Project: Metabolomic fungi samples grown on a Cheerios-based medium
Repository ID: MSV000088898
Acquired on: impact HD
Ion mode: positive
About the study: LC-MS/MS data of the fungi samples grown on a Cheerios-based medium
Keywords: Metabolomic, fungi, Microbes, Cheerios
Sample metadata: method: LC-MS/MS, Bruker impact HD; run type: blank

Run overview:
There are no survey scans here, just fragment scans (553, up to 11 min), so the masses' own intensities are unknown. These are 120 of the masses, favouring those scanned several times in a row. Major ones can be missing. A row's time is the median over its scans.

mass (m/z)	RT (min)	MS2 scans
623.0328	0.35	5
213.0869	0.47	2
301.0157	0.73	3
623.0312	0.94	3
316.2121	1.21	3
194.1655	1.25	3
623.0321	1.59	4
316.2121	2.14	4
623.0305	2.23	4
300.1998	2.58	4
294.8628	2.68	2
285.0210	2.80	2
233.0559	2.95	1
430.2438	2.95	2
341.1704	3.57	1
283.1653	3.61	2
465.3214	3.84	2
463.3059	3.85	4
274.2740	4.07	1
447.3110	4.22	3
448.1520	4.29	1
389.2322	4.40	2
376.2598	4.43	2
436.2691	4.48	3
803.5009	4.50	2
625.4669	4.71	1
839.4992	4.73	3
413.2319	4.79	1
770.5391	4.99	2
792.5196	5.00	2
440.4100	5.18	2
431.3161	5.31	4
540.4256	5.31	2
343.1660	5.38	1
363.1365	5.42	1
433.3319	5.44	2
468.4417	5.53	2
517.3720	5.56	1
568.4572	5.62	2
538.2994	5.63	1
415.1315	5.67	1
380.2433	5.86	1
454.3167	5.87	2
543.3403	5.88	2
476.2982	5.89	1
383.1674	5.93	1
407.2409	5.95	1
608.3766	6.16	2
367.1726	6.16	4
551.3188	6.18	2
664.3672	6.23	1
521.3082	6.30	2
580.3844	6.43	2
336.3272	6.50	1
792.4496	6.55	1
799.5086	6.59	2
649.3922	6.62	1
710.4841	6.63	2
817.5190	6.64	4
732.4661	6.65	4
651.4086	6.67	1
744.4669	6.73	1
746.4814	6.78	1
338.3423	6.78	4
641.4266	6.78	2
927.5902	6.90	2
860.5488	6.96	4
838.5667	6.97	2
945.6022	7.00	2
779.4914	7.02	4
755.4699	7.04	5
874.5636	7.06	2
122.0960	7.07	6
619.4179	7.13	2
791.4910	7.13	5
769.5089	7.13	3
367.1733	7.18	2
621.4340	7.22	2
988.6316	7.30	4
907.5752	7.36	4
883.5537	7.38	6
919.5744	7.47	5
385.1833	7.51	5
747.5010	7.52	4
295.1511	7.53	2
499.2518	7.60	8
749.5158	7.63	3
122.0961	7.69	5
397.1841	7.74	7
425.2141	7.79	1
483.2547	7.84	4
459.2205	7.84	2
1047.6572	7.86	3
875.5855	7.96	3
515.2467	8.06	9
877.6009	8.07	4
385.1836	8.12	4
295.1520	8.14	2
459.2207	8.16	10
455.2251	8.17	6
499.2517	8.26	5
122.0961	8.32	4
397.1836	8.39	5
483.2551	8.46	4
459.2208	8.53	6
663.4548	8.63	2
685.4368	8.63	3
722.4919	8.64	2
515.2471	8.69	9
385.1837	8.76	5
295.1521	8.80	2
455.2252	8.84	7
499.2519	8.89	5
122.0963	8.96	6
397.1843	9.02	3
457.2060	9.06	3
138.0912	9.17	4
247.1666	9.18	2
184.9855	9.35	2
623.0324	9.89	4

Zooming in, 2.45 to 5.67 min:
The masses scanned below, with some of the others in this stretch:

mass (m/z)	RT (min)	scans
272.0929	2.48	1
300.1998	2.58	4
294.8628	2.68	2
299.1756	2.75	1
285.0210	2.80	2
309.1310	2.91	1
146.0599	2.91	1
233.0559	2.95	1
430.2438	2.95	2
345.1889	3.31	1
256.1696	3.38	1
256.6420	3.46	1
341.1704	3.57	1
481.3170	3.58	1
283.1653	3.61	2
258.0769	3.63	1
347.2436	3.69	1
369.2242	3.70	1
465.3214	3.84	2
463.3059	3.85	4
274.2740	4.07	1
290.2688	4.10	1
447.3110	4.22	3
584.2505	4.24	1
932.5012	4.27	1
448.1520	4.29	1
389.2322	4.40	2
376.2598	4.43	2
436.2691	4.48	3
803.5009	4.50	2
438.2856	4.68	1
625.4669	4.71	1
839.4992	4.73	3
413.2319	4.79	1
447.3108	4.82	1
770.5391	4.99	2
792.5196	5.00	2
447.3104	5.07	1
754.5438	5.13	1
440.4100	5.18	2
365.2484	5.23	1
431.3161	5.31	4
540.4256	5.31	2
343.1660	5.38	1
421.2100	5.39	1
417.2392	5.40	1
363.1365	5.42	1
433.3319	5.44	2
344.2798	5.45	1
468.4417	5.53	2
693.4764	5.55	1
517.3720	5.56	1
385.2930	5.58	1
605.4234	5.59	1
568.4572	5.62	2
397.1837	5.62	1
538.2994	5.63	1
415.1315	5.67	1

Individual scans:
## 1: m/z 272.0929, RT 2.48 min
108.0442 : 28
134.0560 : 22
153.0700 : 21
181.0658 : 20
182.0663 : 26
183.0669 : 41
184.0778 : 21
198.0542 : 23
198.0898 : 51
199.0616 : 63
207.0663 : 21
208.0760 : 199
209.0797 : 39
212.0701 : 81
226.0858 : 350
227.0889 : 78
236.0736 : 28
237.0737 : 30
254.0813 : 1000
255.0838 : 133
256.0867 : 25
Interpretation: Precursor loses H2O to 254.0813, CH2O2 + H2O to 208.0760.

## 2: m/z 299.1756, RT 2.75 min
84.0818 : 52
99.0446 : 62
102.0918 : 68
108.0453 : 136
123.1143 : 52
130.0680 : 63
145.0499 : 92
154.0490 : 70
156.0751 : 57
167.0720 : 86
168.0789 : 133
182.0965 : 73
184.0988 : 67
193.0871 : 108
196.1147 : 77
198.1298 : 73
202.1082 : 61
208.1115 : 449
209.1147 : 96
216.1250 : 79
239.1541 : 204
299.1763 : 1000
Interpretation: Ion formula C18H23N2O2+; adduct and structure open.

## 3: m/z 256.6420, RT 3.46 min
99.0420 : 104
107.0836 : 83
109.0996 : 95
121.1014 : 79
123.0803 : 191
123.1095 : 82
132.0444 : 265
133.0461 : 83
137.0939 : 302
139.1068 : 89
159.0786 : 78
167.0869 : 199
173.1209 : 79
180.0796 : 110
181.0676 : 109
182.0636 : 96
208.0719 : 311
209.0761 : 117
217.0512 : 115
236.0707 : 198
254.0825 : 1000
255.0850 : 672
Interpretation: Not annotated.

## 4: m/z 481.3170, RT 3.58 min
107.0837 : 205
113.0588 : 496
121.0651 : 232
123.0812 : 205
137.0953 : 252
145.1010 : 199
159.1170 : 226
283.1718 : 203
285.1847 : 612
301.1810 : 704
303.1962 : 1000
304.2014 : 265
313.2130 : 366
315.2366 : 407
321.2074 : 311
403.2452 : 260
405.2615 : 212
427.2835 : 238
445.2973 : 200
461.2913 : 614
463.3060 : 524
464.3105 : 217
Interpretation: Best ion formula, uncertain: C27H45O7+. This ion alone may not settle the call.

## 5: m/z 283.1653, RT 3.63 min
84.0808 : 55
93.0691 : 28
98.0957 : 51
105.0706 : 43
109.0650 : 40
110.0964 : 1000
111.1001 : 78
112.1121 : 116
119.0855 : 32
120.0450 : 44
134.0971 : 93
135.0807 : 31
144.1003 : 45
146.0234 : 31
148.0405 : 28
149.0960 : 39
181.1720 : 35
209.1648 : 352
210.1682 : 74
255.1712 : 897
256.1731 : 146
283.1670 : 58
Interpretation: C14H23N2O4+; most likely C14H22N2O4 as [M+H]+. No structure assigned. Class: Carboxylic acids and derivatives.
Peak assignments:
- 84.0808: C5H10N+
- 98.0957: C6H12N+
- 105.0706: C8H9+
- 109.0650: C7H9O+
- 110.0964: C7H12N+
- 112.1121: C7H14N+
- 120.0450: C7H6NO+
- 134.0971: C9H12N+
- 209.1648: C12H21N2O+ (C2H2O3 lost)
- 283.1670: precursor

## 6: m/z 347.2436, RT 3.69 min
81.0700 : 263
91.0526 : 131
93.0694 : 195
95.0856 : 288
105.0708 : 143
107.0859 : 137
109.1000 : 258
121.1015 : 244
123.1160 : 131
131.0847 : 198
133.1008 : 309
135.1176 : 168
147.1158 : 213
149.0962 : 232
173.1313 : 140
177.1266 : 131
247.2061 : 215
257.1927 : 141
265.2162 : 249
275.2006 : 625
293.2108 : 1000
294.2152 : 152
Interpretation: C18H35O6+; most likely C18H34O6 as [M+H]+. No structure assigned.
Peak assignments:
- 81.0700: C6H9+
- 93.0694: C7H9+
- 95.0856: C7H11+
- 107.0859: C8H11+
- 121.1015: C9H13+
- 123.1160: C9H15+
- 131.0847: C10H11+
- 133.1008: C10H13+
- 135.1176: C10H15+
- 147.1158: C11H15+
- 149.0962: C10H13O+
- 173.1313: C13H17+
- 177.1266: C12H17O+
- 247.2061: C17H27O+
- 265.2162: C17H29O2+
- 275.2006: C18H27O2+
- 293.2108: C18H29O3+ (3 H2O lost)

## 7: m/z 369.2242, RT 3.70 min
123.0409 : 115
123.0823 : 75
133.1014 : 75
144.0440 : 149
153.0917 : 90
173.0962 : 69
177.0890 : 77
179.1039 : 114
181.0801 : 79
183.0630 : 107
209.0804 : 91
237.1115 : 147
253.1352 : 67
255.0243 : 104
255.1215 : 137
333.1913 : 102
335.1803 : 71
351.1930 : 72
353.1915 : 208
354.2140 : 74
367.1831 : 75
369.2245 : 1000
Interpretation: Comes out with scan 6, and together they fit one molecule, C18H34O6, as [M+H]+ there and [M+Na]+ here. So this ion is probably C18H34NaO6+.

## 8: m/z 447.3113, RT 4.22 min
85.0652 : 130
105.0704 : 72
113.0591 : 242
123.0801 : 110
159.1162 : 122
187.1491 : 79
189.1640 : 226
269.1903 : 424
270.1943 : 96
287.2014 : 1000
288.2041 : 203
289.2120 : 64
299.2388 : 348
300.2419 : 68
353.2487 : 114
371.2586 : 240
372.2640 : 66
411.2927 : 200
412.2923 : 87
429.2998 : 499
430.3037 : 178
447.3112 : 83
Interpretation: C27H43O5+; most likely C27H42O5 as [M+H]+. No structure assigned.

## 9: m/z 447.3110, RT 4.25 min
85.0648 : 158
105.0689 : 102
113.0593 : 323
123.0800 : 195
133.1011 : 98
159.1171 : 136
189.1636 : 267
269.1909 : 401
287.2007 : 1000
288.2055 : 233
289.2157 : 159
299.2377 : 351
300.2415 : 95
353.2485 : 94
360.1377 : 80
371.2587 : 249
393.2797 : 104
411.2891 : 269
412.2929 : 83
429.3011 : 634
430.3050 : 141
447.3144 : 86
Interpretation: C27H43O5+; most likely C27H42O5 as [M+H]+. No structure assigned.
Peak assignments:
- 85.0648: C5H9O+
- 105.0689: C8H9+
- 113.0593: C6H9O2+
- 123.0800: C8H11O+
- 133.1011: C10H13+
- 159.1171: C12H15+
- 189.1636: C14H21+
- 287.2007: C19H27O2+
- 289.2157: C19H29O2+
- 299.2377: C21H31O+
- 371.2587: C24H35O3+ (C3H8O2 lost)
- 393.2797: C27H37O2+ (3 H2O lost)
- 411.2891: C27H39O3+ (2 H2O lost)
- 447.3144: precursor

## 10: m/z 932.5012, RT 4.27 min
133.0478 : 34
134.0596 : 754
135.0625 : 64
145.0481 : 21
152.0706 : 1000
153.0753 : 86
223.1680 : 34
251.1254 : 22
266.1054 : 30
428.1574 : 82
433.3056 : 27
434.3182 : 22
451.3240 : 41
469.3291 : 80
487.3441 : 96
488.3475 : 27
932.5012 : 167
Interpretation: [M+H]+ of C49H73NO16; a weak lead is monodeglucosyl avenacin A-1, CNc1ccccc1C(=O)OC1CC2(C)C(O)CC3(C)C4(C)CCC5C(C)(CO)C(OC6OCC(O)C(O)C6OC6OC(CO)C(O)C(O)C6O)CCC5(C)C4CC4OC43C2CC1(C)C=O or something close to it.
Peak assignments:
- 134.0596: C8H8NO+
- 152.0706: C8H10NO2+
- 469.3291: C30H45O4+
- 932.5012: precursor
Chance of each structure for C49H73NO16 [M+H]+:
- monodeglucosyl avenacin A-1, CNc1ccccc1C(=O)OC1CC2(C)C(O)CC3(C)C4(C)CCC5C(C)(CO)C(OC6OCC(O)C(O)C6OC6OC(CO)C(O)C(O)C6O)CCC5(C)C4CC4OC43C2CC1(C)C=O 13%
- CNc1ccccc1C(=O)OC1CC2(C)C(O)CC3(C)C4(C)CCC5C(C)(CO)C(OC6OCC(OC7OC(CO)C(O)C(O)C7O)C(O)C6O)CCC5(C)C4CC4OC43C2CC1(C)C=O 6%
- CNc1ccccc1C(=O)OC1CC2(C)C(O)CC3(C)C4(C)CCC5C(C)(C)C(OC6OCC(O)C(O)C6OC6OC(CO)C(O)C(O)C6O)CCC5(C)C4CC4OC43C2(O)CC1(C)C=O (in silico) 5%
- something else 76%

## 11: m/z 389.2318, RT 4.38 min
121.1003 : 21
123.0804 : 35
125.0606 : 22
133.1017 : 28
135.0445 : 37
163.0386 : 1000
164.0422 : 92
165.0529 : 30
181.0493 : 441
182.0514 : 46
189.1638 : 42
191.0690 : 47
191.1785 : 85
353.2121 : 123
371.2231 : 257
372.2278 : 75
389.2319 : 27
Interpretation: [M+H]+ of C23H32O5; a weak lead is Mer-NF5003E, CC1CCC2C(C)(C)C(O)CCC2(C)C12Cc1c(O)cc(CO)c(C=O)c1O2 or something close to it.
Peak assignments:
- 163.0386: C9H7O3+
- 181.0493: C9H9O4+
- 189.1638: C14H21+
- 191.0690: C11H11O3+
- 191.1785: C14H23+
- 389.2319: precursor
Chance of each structure for C23H32O5 [M+H]+:
- Mer-NF5003E, CC1CCC2C(C)(C)C(O)CCC2(C)C12Cc1c(O)cc(CO)c(C=O)c1O2 36%
- Myrothecisin D, CC1CCC2C(=CCC(O)C2(C)C)C1(C)Cc1c(O)cc(CO)c(C=O)c1O 19%
- CC1CCC2C(C)(C)C(O)CCC2(C)C12Cc1c(cc(CO)c(C=O)c1O)O2 13%
- something else 32%

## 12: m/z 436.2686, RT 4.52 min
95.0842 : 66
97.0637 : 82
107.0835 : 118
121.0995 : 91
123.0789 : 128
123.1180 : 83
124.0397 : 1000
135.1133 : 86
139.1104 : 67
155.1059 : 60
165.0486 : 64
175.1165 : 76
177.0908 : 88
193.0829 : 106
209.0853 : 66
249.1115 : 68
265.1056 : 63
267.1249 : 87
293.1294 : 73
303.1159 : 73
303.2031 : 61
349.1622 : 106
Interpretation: Best ion formula, uncertain: C22H39NNaO6+. This ion alone may not settle the call.
Peak assignments:
- 97.0637: C6H9O+
- 124.0397: C6H6NO2+
- 155.1059: C9H15O2+
- 177.0908: C11H13O2+
- 193.0829: C9H14NaO3+
- 349.1622: C17H26NaO6+ (C5H13N lost)

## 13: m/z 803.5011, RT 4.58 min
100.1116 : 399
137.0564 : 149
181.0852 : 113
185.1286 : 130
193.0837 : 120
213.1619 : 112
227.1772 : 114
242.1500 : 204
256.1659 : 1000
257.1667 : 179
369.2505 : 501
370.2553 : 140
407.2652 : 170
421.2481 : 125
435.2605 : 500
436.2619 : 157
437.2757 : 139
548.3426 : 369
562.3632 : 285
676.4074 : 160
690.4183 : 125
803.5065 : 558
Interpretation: By mass alone: 100.1116 C6H14N+.

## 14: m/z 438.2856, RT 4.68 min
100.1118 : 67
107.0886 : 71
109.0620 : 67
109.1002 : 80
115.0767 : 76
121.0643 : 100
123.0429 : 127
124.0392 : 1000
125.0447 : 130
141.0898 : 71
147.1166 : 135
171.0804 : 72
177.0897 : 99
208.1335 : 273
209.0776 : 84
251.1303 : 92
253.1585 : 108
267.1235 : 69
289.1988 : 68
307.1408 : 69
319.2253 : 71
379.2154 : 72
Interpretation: Best ion formula, uncertain: C24H40NO6+.
Peak assignments:
- 109.1002: C8H13+
- 121.0643: C8H9O+
- 141.0898: C8H13O2+
- 147.1166: C11H15+
- 171.0804: C12H11O+
- 208.1335: C12H18NO2+
- 319.2253: C20H31O3+

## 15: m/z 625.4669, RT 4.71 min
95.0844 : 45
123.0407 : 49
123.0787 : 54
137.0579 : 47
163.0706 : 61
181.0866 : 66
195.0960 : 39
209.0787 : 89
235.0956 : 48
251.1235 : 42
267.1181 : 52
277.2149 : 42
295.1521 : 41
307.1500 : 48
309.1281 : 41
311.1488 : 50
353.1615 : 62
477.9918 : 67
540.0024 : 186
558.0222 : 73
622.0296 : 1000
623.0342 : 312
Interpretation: Best ion formula, uncertain: C36H65O8+. This ion alone may not settle the call. Some main peaks are unassigned, so the spectrum may be mixed.

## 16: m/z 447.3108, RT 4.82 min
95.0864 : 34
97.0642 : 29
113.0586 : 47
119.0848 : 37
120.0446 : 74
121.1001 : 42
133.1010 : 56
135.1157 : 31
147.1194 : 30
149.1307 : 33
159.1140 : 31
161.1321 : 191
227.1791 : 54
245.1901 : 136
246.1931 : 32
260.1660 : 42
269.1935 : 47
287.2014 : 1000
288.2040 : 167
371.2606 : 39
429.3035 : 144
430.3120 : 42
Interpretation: Ion formula C27H43O5+; adduct and structure open. A better scan would help confirm this.

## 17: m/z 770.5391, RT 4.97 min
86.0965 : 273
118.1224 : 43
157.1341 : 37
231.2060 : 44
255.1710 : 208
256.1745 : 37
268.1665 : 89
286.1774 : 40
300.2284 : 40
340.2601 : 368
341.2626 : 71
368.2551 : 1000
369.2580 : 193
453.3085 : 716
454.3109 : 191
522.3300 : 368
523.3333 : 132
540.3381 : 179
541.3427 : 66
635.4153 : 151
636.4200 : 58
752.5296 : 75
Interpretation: [M+H]+ of C38H71N7O9; a weak lead is CCCCCCCC(=O)NCC(=O)NC(C)C(=O)NC(CC(C)C)C(=O)NC(C)(C)C(=O)NC(CO)C(=O)NC(C(=O)NC(CO)CC(C)C)C(C)CC or something close to it.
Peak assignments:
- 86.0965: C5H12N+
- 118.1224: C6H16NO+
- 231.2060: C12H27N2O2+
- 286.1774: C14H20N7+
- 453.3085: C25H43NO6+•
- 522.3300: C28H46N2O7+•
- 540.3381: C26H46N5O7+
- 752.5296: C38H70N7O8+ (H2O lost)
Chance of each structure for C38H71N7O9 [M+H]+:
- CCCCCCCC(=O)NCC(=O)NC(C)C(=O)NC(CC(C)C)C(=O)NC(C)(C)C(=O)NC(CO)C(=O)NC(C(=O)NC(CO)CC(C)C)C(C)CC 23%
- something else 77%

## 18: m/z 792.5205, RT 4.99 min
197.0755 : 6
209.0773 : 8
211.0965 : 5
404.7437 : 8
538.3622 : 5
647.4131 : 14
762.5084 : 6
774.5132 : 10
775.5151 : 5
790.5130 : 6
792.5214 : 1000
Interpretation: Elutes with scan 17, and together they fit one molecule, C38H71N7O9, as [M+H]+ there and [M+Na]+ here. [M+Na]+ of C38H71N7O9; a weak lead is CCCCCCCC(=O)NCC(=O)NC(C)C(=O)NC(CC(C)C)C(=O)NC(C)(C)C(=O)NC(CO)C(=O)NC(C(=O)NC(CO)CC(C)C)C(C)CC or something close to it. This ion alone may not settle the call.
Peak assignments:
- 211.0965: C11H15O4+
- 762.5084: C37H69N7NaO8+ (CH2O lost)
- 775.5151: C38H70N7NaO8+•
- 792.5214: precursor

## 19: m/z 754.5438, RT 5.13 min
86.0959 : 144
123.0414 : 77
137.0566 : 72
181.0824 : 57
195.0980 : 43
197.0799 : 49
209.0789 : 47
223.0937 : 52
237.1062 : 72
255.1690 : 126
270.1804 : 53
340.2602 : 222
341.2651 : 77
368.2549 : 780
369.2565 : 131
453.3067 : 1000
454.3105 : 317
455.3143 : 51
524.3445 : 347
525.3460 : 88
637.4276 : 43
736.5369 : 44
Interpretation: [M+H]+ of C38H71N7O8; a weak lead is CCCCCCCC(=O)NCC(=O)NC(C)C(=O)NC(CC(C)C)C(=O)NC(C)(C)C(=O)NC(C)C(=O)NC(C(=O)NC(CO)CC(C)C)C(C)CC or something close to it. Class: Polypeptides.
Peak assignments:
- 86.0959: C5H12N+
- 197.0799: C10H13O4+
- 223.0937: C8H11N6O2+
- 270.1804: C13H24N3O3+
- 453.3067: C23H41N4O5+
- 524.3445: C26H46N5O6+
- 637.4276: C32H57N6O7+
Chance of each structure for C38H71N7O8 [M+H]+:
- CCCCCCCC(=O)NCC(=O)NC(C)C(=O)NC(CC(C)C)C(=O)NC(C)(C)C(=O)NC(C)C(=O)NC(C(=O)NC(CO)CC(C)C)C(C)CC 21%
- CCCCCCCC(=O)NCC(=O)NC(C)C(=O)NC(CC(C)C)C(=O)NC(C)(C)C(=O)NC(C)C(=O)NC(CC(C)C)C(=O)NC(CO)CC(C)C 6%
- something else 73%

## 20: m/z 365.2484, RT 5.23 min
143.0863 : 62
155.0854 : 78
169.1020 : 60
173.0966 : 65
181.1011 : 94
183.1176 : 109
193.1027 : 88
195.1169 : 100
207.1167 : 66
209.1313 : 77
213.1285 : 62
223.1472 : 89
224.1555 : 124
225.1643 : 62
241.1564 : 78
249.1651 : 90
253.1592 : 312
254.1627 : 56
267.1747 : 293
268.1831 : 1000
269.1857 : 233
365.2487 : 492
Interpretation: Best ion formula, uncertain: C25H33O2+.

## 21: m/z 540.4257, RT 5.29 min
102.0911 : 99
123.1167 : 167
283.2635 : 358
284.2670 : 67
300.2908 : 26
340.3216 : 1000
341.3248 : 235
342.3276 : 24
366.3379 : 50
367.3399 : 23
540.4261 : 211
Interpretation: C31H58NO6+; most likely C31H57NO6 as [M+H]+. No structure assigned.
Peak assignments:
- 102.0911: C5H12NO+
- 123.1167: C9H15+
- 283.2635: C18H35O2+
- 340.3216: C21H42NO2+
- 540.4261: precursor
Chance of each structure for C31H57NO6 [M+H]+:
- CCCCCCCCCCCCCCCC(=O)OCCN1C(C)(C)CC(OC(=O)CCC(=O)O)CC1(C)C (in silico) 23%
- something else 77%

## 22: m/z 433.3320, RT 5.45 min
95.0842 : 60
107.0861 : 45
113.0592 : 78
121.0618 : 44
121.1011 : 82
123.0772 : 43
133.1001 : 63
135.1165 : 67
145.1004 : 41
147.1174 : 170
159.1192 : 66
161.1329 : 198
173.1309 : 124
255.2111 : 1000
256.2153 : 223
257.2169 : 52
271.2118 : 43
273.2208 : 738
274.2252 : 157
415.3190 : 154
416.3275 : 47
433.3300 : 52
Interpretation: [M+H]+ of C27H44O4; a weak lead is Barbourgenin, CC1C2C(CC3C4CCC5CC(O)CCC5(C)C4CCC32C)OC12CCC(CO)CO2 or something close to it.
Peak assignments:
- 107.0861: C8H11+
- 113.0592: C6H9O2+
- 121.1011: C9H13+
- 133.1001: C10H13+
- 135.1165: C10H15+
- 145.1004: C11H13+
- 147.1174: C11H15+
- 161.1329: C12H17+
- 255.2111: C19H27+
- 273.2208: C19H29O+
- 415.3190: C27H43O3+ (H2O lost)
- 433.3300: precursor

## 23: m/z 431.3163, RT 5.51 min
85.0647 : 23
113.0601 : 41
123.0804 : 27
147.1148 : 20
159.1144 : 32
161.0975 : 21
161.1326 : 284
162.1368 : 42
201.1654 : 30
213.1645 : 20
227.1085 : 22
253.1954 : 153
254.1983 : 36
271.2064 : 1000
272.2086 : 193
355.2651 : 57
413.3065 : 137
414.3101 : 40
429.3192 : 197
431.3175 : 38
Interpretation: C27H43O4+; most likely C27H42O4 as [M+H]+. No structure assigned.

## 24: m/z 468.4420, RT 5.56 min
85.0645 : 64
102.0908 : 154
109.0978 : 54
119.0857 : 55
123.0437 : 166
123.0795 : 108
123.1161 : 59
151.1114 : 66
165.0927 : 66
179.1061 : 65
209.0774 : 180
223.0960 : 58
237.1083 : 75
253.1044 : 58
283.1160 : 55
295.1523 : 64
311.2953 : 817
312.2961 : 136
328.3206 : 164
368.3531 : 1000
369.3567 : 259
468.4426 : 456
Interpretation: [M+H]+ of C29H57NO3; a weak lead is CCCCCCCCCCCCCCCCCC(=O)OCCN1C(C)(C)CC(O)CC1(C)C or something close to it. Class: Fatty Acyls.
Peak assignments:
- 85.0645: C5H9O+
- 102.0908: C5H12NO+
- 119.0857: C9H11+
- 123.0795: C8H11O+
- 123.1161: C9H15+
- 151.1114: C10H15O+
- 179.1061: C11H15O2+
- 328.3206: C20H42NO2+
- 368.3531: C23H46NO2+
- 468.4426: precursor

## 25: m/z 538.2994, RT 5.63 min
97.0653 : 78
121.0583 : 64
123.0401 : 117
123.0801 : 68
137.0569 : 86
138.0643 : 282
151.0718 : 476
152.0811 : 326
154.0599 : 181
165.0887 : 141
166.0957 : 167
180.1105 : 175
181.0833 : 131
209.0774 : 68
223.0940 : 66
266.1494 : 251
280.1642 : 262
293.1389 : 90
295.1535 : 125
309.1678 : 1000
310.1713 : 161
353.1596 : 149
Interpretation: By mass alone: 152.0811 C7H10N3O+, 123.0801 C8H11O+.

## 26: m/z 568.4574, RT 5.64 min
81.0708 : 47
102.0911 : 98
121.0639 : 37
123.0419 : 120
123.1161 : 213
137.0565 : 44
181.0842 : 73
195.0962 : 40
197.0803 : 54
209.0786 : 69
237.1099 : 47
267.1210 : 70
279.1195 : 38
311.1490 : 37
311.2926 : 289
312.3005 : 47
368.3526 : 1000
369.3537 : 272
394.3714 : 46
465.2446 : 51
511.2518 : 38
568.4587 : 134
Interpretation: C33H62NO6+; most likely C33H61NO6 as [M+H]+. No structure assigned. A better scan would help confirm this.
Peak assignments:
- 81.0708: C6H9+
- 102.0911: C5H12NO+
- 123.1161: C9H15+
- 197.0803: C10H13O4+
- 368.3526: C23H46NO2+
- 568.4587: precursor
Chance of each structure for C33H61NO6 [M+H]+:
- CCCCCCCCCCCCCCCCCC(=O)OCCN1C(C)(C)CC(OC(=O)CCC(=O)O)CC1(C)C (in silico) 18%
- something else 82%

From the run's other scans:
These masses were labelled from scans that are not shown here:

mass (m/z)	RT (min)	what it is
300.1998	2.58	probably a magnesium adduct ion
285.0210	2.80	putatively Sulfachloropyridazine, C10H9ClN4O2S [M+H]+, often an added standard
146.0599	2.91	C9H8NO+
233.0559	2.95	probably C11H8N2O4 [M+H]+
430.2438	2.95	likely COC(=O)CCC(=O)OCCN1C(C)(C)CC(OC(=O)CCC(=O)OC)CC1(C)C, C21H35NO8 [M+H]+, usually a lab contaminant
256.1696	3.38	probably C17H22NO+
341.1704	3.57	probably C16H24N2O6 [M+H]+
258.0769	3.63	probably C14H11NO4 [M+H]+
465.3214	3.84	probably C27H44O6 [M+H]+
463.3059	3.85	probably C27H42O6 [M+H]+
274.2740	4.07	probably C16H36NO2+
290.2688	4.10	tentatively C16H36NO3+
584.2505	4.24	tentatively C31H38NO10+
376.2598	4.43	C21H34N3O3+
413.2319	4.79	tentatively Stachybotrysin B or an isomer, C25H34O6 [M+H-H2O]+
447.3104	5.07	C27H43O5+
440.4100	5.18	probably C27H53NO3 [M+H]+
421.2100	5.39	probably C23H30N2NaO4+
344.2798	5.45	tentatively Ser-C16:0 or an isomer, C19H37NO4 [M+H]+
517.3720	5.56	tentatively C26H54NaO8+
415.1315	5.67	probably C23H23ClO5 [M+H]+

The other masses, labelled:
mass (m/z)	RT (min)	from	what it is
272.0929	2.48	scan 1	no label
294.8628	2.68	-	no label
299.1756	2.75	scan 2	probably C18H23N2O2+
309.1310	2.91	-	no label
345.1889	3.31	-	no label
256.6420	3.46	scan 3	no label
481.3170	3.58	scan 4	tentatively C27H45O7+
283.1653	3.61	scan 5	probably C14H22N2O4 [M+H]+
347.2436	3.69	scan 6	probably C18H34O6 [M+H]+
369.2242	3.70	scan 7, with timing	probably [M+Na]+ of the molecule that gives 347.2436 (C18H34O6)
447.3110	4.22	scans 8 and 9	probably C27H42O5 [M+H]+
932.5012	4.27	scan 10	tentatively monodeglucosyl avenacin A-1 or an isomer, C49H73NO16 [M+H]+
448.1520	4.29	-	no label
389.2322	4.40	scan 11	tentatively Mer-NF5003E or an isomer, C23H32O5 [M+H]+
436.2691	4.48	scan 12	tentatively C22H39NNaO6+
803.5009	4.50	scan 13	no label
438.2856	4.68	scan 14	tentatively C24H40NO6+
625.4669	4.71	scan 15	tentatively C36H65O8+ (the spectrum may be mixed)
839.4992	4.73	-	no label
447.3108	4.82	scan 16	probably C27H43O5+
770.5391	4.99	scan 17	tentatively CCCCCCCC(=O)NCC(=O)NC(C)C(=O)NC(CC(C)C)C(=O)NC(C)(C)C(=O)NC(CO)C(=O)NC(C(=O)NC(CO)CC(C)C)C(C)CC or an isomer, C38H71N7O9 [M+H]+
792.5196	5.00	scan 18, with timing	probably [M+Na]+ of the molecule that gives 770.5391 (C38H71N7O9)
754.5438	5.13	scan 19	tentatively CCCCCCCC(=O)NCC(=O)NC(C)C(=O)NC(CC(C)C)C(=O)NC(C)(C)C(=O)NC(C)C(=O)NC(C(=O)NC(CO)CC(C)C)C(C)CC or an isomer, C38H71N7O8 [M+H]+
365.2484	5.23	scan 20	tentatively C25H33O2+
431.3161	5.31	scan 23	probably C27H42O4 [M+H]+
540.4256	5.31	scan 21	probably C31H57NO6 [M+H]+
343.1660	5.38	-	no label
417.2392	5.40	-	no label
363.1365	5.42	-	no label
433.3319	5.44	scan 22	tentatively Barbourgenin or an isomer, C27H44O4 [M+H]+
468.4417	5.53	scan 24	tentatively CCCCCCCCCCCCCCCCCC(=O)OCCN1C(C)(C)CC(O)CC1(C)C or an isomer, C29H57NO3 [M+H]+, usually a lab contaminant
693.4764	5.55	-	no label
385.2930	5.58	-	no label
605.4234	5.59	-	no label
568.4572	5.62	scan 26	probably C33H61NO6 [M+H]+
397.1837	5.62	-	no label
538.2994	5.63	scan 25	no label

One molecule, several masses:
- At 3.69 min, 2 masses probably come from one molecule, C18H34O6: 347.2436 [M+H]+ and 369.2242 [M+Na]+.
- At 4.99 min, 2 masses probably come from one molecule, tentatively CCCCCCCC(=O)NCC(=O)NC(C)C(=O)NC(CC(C)C)C(=O)NC(C)(C)C(=O)NC(CO)C(=O)NC(C(=O)NC(CO)CC(C)C)C(C)CC or an isomer (C38H71N7O9): 770.5391 [M+H]+ and 792.5196 [M+Na]+.